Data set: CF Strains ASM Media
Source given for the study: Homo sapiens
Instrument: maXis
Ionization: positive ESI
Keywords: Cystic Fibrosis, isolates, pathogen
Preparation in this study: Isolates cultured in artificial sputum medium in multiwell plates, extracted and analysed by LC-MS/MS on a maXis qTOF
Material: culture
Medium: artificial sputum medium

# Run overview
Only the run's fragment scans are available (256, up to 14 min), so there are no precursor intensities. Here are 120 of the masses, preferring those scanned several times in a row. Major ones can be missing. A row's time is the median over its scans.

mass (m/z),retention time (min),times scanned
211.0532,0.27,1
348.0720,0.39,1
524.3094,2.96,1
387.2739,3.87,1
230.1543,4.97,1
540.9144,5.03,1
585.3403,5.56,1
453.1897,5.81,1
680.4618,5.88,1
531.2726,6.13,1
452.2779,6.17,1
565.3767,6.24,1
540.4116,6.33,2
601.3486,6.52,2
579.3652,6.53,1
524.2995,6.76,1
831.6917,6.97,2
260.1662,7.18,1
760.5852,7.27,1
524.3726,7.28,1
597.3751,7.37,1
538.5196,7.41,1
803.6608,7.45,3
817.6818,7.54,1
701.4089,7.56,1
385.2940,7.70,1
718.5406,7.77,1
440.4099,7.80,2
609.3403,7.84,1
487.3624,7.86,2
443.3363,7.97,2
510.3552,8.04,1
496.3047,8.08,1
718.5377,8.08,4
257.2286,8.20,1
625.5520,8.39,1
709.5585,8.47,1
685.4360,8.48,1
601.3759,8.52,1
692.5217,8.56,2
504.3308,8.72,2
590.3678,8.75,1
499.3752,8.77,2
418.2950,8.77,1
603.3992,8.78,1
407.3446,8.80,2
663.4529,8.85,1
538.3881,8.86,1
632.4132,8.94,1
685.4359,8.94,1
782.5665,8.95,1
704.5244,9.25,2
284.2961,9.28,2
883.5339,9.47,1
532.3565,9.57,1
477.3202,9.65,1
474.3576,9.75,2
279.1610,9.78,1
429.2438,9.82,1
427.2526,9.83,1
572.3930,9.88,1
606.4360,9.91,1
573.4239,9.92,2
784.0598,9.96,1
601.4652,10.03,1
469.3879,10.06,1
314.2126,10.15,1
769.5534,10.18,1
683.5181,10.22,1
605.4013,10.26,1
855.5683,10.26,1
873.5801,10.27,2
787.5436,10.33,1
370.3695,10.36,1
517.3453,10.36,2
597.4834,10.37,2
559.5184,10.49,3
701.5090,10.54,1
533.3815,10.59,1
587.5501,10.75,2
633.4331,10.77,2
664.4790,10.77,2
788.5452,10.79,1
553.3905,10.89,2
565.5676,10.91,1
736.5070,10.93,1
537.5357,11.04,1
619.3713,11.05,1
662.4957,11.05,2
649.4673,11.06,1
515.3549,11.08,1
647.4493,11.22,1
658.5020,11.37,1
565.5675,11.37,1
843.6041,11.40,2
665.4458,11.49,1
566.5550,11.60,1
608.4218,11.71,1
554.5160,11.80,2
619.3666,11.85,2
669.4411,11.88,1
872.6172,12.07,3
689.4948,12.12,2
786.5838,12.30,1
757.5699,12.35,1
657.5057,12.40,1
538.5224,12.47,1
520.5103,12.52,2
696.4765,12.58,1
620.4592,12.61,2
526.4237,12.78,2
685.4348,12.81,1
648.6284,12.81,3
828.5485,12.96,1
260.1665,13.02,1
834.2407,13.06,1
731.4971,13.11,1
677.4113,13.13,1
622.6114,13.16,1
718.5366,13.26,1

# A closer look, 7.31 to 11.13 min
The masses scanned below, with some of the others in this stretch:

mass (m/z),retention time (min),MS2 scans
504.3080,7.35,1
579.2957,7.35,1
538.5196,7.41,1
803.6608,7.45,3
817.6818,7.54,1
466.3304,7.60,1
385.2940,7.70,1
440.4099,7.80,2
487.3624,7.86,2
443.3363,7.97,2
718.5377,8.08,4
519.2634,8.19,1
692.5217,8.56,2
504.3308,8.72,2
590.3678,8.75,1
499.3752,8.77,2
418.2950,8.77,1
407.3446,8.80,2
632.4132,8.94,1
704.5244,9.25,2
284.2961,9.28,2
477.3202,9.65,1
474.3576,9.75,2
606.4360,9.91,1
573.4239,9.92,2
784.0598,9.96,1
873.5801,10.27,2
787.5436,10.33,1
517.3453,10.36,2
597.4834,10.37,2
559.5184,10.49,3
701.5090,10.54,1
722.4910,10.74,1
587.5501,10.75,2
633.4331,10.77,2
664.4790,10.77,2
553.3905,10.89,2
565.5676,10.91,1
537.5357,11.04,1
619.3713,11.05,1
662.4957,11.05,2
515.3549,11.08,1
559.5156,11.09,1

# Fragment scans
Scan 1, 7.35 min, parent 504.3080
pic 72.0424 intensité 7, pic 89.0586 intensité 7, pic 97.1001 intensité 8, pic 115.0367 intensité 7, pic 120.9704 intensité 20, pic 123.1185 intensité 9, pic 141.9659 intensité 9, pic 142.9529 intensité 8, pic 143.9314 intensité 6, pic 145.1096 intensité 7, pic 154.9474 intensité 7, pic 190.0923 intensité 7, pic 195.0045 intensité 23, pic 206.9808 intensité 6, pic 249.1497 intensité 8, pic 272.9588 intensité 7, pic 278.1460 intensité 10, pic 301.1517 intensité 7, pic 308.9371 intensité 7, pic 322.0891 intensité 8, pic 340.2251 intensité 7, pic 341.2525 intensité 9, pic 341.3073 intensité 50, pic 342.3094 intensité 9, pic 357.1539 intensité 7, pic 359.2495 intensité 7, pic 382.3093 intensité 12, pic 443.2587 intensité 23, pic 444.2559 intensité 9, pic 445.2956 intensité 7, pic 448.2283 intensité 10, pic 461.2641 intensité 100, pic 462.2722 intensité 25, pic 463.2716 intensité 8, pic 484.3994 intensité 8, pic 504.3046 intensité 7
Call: Likely the lipid LPE 18:0 (C23H48NO7P, [M+Na]+). Confidence 0.81.
Peak formulas, by exact mass:
m/z 504.3046 precursor
m/z 461.2641 C21H43NaO7P+ loss of C2H5N
m/z 382.3093 C19H45NO4P+
m/z 341.3073 C21H41O3+
m/z 301.1517 C13H27NaO4P+
m/z 249.1497 C15H21O3+
m/z 142.9529 C4O4P+
m/z 115.0367 C3H8NaO3+
m/z 97.1001 C7H13+
m/z 89.0586 C4H9O2+

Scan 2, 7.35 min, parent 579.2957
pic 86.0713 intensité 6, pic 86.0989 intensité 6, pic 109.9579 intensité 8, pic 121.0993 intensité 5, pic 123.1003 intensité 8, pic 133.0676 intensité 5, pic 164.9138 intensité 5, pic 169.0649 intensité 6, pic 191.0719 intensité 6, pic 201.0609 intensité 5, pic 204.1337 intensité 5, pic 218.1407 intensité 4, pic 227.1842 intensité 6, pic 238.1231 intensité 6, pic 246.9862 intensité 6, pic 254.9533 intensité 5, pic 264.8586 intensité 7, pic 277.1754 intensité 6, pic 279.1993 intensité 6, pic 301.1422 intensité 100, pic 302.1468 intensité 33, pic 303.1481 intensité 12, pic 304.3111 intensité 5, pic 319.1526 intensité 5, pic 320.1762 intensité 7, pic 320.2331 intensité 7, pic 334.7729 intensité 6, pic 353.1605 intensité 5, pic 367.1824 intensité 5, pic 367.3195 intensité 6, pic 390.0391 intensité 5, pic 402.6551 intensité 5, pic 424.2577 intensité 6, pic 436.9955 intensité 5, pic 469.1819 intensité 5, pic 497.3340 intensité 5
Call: Ion formula probably C32H44NaO8+. This scan alone may not settle the call. Confidence 0.74.
Peak formulas, by exact mass:
m/z 353.1605 C18H25O7+
m/z 277.1754 C15H26NaO3+
m/z 201.0609 C5H13O8+
m/z 191.0719 C11H11O3+
m/z 169.0649 C12H9O+

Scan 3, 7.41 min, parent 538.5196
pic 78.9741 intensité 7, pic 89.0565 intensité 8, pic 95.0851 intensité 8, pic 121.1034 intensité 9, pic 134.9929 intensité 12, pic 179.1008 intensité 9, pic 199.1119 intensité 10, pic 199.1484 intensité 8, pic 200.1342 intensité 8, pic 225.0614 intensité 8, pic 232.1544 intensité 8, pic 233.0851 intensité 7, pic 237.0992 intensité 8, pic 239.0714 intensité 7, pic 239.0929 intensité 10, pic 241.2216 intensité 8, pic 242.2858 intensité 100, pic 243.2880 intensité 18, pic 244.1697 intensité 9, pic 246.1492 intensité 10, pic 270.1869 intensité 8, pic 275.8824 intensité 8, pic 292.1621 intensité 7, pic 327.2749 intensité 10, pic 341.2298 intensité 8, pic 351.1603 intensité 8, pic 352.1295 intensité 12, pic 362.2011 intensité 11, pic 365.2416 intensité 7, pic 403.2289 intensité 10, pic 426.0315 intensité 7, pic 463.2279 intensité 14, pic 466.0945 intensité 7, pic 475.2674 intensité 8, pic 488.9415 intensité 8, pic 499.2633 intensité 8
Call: Ion formula probably C34H68NO3+. Confidence 0.81.
Peak formulas, by exact mass:
m/z 242.2858 C16H36N+
m/z 199.1484 C15H19+
m/z 95.0851 C7H11+

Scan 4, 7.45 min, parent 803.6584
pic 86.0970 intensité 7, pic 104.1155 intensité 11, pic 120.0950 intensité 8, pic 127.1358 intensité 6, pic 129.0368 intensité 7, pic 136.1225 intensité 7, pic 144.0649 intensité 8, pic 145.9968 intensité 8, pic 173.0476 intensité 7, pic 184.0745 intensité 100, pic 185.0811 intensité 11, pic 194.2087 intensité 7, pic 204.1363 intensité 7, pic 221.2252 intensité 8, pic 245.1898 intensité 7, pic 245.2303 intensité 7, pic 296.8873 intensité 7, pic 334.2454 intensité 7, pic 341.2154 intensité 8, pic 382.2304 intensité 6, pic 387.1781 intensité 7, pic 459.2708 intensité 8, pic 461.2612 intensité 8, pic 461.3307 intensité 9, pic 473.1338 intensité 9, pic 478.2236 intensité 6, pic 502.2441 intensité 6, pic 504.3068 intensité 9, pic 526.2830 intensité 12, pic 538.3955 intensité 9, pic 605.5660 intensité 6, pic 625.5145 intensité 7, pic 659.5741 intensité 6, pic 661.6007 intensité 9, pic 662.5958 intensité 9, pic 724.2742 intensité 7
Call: Ion formula probably C45H92N2O7P+.
Peak formulas, by exact mass:
m/z 659.5741 C39H80O5P+
m/z 245.1898 C17H25O+
m/z 221.2252 C16H29+
m/z 185.0811 C9H13O4+
m/z 144.0649 C6H10NO3+
m/z 86.0970 C5H12N+

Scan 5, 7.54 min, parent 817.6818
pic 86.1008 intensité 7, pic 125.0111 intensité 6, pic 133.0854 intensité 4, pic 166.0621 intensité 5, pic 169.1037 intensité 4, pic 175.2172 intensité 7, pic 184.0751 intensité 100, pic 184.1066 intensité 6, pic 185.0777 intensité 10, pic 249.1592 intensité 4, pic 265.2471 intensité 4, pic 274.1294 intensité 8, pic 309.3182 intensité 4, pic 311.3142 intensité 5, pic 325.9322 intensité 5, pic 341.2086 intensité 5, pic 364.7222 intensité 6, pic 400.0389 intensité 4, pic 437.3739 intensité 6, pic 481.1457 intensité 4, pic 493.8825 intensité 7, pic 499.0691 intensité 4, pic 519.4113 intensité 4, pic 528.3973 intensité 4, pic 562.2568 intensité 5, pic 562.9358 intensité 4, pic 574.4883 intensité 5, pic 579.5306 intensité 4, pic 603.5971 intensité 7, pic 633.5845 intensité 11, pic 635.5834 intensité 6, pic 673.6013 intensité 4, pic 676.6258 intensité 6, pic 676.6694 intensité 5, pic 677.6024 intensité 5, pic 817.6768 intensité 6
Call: Ion formula probably C46H94N2O7P+. Confidence 0.74.
Peak formulas, by exact mass:
m/z 817.6768 precursor
m/z 676.6258 C43H82NO4+
m/z 633.5845 C41H77O4+
m/z 249.1592 C14H21N2O2+
m/z 184.0751 C12H10NO+
m/z 166.0621 C5H13NO3P+

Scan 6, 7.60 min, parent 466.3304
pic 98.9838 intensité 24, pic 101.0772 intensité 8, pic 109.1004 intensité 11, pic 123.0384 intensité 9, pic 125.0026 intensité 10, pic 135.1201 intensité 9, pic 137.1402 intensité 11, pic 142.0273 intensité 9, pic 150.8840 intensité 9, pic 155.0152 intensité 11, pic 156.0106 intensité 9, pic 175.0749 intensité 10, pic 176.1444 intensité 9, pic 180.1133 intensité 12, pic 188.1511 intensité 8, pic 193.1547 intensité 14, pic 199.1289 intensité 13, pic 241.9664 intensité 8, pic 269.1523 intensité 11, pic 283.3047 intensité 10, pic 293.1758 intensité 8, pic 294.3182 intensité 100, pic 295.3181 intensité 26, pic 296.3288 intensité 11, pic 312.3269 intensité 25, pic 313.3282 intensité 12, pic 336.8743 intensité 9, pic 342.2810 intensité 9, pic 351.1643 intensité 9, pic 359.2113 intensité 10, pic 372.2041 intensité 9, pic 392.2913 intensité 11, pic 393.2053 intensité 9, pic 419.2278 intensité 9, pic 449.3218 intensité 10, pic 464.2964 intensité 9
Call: Composition C23H49NO6P+; not identified further.

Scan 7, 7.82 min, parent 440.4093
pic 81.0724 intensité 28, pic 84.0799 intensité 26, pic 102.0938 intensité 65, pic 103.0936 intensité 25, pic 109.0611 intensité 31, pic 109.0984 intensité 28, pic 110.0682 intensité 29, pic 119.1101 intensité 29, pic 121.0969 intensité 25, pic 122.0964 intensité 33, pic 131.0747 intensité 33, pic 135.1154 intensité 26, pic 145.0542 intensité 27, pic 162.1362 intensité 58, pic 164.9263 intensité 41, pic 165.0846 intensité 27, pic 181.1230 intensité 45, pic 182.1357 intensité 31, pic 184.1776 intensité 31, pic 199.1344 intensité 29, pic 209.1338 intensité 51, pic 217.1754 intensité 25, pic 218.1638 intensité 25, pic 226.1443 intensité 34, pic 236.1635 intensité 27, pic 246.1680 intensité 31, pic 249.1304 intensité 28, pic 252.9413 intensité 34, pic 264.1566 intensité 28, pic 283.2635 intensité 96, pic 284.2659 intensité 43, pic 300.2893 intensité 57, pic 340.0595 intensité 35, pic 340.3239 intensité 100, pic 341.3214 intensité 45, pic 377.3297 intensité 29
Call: Ion formula probably C27H54NO3+. Much of the strong signal is not assigned to this ion.

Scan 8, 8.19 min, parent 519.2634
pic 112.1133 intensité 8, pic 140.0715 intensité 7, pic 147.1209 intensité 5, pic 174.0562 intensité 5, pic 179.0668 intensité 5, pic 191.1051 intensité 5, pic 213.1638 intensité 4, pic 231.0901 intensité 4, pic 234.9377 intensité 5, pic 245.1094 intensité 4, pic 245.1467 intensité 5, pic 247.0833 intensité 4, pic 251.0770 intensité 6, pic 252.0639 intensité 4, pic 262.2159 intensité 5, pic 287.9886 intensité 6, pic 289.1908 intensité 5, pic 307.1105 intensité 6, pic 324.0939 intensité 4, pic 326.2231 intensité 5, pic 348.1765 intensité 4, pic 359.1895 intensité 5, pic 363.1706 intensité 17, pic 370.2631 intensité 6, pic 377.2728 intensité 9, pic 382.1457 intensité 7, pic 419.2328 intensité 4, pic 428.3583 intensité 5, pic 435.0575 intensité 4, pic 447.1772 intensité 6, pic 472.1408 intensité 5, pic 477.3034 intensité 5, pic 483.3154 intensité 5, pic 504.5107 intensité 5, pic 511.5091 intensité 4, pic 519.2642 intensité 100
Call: Small ions: 140.0715 C7H10NO2+, 112.1133 C7H14N+.

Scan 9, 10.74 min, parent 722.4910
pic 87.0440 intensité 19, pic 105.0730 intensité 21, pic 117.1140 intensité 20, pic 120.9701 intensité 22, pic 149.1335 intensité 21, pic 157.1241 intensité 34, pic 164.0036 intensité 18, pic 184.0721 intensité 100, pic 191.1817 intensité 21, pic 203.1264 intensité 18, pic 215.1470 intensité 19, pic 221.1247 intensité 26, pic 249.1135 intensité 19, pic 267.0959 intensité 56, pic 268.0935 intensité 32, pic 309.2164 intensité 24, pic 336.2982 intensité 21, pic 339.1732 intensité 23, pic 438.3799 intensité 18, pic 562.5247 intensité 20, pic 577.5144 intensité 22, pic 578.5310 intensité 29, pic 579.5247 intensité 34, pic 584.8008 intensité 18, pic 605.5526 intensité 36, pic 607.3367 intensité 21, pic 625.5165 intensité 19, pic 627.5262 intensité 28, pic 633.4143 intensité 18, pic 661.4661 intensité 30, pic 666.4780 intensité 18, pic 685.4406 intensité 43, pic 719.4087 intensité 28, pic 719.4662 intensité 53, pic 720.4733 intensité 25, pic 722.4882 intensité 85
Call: Small ions: 149.1335 C11H17+, 117.1140 C4H13N4+, 87.0440 C4H7O2+.

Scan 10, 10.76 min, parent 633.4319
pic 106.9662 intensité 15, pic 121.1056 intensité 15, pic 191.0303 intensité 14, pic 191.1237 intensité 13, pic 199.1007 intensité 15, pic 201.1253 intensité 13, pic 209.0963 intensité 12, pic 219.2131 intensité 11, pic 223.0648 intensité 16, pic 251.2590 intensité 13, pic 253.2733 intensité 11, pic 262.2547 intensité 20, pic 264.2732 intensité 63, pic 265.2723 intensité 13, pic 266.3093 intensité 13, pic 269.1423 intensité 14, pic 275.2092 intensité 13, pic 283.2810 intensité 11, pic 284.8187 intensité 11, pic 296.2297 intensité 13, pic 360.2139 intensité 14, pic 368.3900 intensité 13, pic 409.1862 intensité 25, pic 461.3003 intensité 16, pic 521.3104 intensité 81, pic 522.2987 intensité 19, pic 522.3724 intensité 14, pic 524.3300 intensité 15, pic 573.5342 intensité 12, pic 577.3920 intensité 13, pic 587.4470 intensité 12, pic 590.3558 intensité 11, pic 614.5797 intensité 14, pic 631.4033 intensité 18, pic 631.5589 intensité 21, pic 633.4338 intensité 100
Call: Ion formula probably C35H62NaO8+. This ion alone may not settle the call.

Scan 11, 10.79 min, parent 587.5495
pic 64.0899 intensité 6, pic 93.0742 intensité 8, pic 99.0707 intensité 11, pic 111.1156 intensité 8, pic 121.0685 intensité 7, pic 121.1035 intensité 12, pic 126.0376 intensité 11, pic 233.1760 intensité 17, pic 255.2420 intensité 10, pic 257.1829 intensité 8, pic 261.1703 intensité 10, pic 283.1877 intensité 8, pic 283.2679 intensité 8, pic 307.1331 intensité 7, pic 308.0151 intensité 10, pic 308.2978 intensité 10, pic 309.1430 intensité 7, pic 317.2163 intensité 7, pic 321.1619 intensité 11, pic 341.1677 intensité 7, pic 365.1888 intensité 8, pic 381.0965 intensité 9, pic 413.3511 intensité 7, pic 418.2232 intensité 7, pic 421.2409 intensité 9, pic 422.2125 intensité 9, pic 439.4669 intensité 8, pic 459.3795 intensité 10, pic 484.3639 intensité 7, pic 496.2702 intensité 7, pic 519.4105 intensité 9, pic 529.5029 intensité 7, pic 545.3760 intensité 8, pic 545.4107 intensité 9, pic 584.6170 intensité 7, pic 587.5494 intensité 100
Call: Ion formula probably C36H72N2NaO2+. This ion alone may not settle the call.

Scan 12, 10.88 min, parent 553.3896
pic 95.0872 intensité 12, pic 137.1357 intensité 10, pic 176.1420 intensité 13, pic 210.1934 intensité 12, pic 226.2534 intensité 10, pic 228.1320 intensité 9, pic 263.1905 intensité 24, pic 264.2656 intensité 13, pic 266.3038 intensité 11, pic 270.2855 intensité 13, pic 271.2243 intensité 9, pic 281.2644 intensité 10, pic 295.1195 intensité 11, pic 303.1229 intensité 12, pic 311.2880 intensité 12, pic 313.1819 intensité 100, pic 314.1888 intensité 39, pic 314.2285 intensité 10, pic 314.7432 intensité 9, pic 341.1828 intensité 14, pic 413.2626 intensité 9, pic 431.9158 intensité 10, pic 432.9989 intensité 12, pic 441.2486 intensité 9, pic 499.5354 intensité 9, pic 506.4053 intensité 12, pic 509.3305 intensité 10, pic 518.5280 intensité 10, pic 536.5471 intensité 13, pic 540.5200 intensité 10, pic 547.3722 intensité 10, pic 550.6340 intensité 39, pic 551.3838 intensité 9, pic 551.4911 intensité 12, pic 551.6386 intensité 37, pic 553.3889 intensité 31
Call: Ion formula probably C30H58NaO5S+. This scan alone may not settle the call.

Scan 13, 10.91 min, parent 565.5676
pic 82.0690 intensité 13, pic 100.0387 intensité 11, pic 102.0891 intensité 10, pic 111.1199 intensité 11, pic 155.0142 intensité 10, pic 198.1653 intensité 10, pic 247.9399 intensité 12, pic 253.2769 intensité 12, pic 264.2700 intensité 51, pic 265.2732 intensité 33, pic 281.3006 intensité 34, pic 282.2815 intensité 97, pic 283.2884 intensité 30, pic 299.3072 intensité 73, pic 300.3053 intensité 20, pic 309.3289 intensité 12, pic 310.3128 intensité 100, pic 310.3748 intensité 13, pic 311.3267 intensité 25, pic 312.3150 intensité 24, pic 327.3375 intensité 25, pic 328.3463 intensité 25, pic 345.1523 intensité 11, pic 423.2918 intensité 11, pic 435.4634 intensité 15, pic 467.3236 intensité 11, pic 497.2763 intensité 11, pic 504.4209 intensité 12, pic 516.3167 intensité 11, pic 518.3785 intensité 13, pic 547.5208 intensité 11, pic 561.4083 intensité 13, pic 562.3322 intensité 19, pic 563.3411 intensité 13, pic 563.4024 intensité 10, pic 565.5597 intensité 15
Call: Ion formula probably C36H73N2O2+. Confidence 0.57.
Peak formulas, by exact mass:
m/z 327.3375 C20H43N2O+
m/z 310.3128 C20H40NO+
m/z 309.3289 C20H41N2+
m/z 299.3072 C18H39N2O+
m/z 282.2815 C18H36NO+
m/z 264.2700 C18H34N+
m/z 100.0387 C4H6NO2+

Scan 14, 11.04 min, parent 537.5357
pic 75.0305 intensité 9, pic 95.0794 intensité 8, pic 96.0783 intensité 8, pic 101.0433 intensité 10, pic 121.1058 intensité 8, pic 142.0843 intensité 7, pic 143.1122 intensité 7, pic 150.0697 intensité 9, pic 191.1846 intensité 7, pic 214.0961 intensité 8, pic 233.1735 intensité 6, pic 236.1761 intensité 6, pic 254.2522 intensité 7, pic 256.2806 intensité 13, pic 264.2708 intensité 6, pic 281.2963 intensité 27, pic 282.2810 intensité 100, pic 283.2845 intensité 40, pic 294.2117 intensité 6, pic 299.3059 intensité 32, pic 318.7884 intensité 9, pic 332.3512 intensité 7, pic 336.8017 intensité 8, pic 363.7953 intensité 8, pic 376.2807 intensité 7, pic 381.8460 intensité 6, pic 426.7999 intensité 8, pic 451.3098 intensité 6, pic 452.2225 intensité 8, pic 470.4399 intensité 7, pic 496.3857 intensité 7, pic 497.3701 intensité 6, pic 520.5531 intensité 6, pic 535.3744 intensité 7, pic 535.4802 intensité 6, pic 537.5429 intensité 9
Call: C34H69N2O2+; most likely C34H68N2O2 as [M+H]+. No structure assigned. Confidence 0.77. Likely class: Fatty Acyls.
Peak formulas, by exact mass:
m/z 299.3059 C18H39N2O+
m/z 282.2810 C18H36NO+
m/z 281.2963 C18H37N2+
m/z 264.2708 C18H34N+
Structure candidates for C34H68N2O2 [M+H]+, most likely first:
N-[2-(hexadecanoylamino)ethyl]hexadecanamide, CCCCCCCCCCCCCCCC(=O)NCCNC(=O)CCCCCCCCCCCCCCC 29%
2-hexyl-N-[2-(2-hexyldecanoylamino)ethyl]decanamide, CCCCCCCCC(CCCCCC)C(=O)NCCNC(=O)C(CCCCCC)CCCCCCCC 4%
something else 67%

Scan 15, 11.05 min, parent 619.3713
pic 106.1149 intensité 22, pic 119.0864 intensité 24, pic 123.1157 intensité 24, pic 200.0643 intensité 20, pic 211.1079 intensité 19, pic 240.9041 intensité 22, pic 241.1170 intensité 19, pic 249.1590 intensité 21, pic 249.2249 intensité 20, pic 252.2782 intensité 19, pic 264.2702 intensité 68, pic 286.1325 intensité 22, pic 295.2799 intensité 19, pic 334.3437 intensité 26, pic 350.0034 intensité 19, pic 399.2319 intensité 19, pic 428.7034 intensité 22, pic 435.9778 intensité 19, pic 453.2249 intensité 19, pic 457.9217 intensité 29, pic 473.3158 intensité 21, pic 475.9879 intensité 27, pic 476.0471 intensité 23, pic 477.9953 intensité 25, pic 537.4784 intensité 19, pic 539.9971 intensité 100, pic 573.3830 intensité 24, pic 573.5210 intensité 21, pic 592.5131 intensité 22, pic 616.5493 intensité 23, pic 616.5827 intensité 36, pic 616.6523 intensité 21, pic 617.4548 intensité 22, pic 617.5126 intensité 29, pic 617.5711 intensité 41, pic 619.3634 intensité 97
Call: Precursor loses C6H10O4 to 473.3158. Small ions: 119.0864 C9H11+.

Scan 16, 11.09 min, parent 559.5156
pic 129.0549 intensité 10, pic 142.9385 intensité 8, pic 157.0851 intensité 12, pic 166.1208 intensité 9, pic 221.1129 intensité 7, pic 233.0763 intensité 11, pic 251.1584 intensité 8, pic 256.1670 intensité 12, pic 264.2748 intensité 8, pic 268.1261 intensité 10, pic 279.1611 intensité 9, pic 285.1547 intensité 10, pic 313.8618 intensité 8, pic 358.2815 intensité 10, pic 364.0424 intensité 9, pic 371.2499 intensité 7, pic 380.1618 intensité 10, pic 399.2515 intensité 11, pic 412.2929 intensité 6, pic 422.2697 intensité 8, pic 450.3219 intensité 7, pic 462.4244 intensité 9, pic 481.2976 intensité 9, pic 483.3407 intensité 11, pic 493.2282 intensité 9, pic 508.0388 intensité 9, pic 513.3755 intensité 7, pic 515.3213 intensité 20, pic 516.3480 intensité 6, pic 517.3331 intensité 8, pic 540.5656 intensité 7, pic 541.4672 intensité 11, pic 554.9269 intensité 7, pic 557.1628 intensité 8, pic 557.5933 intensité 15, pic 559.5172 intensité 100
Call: Elutes with scan 14, and together they fit one molecule, C34H68N2O2, as [M+H]+ there and [M+Na]+ here. So this ion is probably C34H68N2NaO2+.

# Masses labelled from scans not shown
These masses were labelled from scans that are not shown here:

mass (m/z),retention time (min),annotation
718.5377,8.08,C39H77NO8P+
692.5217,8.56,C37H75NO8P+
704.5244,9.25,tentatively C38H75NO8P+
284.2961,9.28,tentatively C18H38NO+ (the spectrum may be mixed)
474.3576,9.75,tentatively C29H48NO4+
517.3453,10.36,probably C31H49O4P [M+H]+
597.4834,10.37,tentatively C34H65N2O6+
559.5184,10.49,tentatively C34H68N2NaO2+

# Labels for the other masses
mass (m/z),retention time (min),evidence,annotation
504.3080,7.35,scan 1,"likely LPE 18:0, C23H48NO7P [M+Na]+"
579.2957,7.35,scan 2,tentatively C32H44NaO8+
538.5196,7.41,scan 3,tentatively C34H68NO3+
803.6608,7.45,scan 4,tentatively C45H92N2O7P+
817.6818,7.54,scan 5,tentatively C46H94N2O7P+
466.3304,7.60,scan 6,probably C23H49NO6P+
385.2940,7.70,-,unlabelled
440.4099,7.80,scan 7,tentatively C27H54NO3+ (the spectrum may be mixed)
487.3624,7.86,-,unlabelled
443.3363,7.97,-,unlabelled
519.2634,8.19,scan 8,unlabelled
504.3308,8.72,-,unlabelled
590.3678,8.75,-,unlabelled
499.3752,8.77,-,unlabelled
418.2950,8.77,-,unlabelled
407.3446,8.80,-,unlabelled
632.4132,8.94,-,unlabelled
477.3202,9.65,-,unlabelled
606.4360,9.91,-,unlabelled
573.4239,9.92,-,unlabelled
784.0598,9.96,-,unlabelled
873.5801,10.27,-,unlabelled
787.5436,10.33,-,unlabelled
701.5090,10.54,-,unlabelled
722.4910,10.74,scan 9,unlabelled
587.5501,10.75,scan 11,tentatively C36H72N2NaO2+
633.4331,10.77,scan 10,tentatively C35H62NaO8+
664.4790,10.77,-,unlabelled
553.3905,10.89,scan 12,tentatively C30H58NaO5S+
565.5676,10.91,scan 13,tentatively C36H73N2O2+
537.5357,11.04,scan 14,probably C34H68N2O2 [M+H]+
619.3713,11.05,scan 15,unlabelled
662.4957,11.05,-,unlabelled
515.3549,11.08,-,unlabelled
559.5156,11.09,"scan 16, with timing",probably [M+Na]+ of the molecule that gives 537.5357 (C34H68N2O2)

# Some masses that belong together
- At 11.04 min, 2 masses probably come from one molecule, C34H68N2O2: 537.5357 [M+H]+ and 559.5156 [M+Na]+.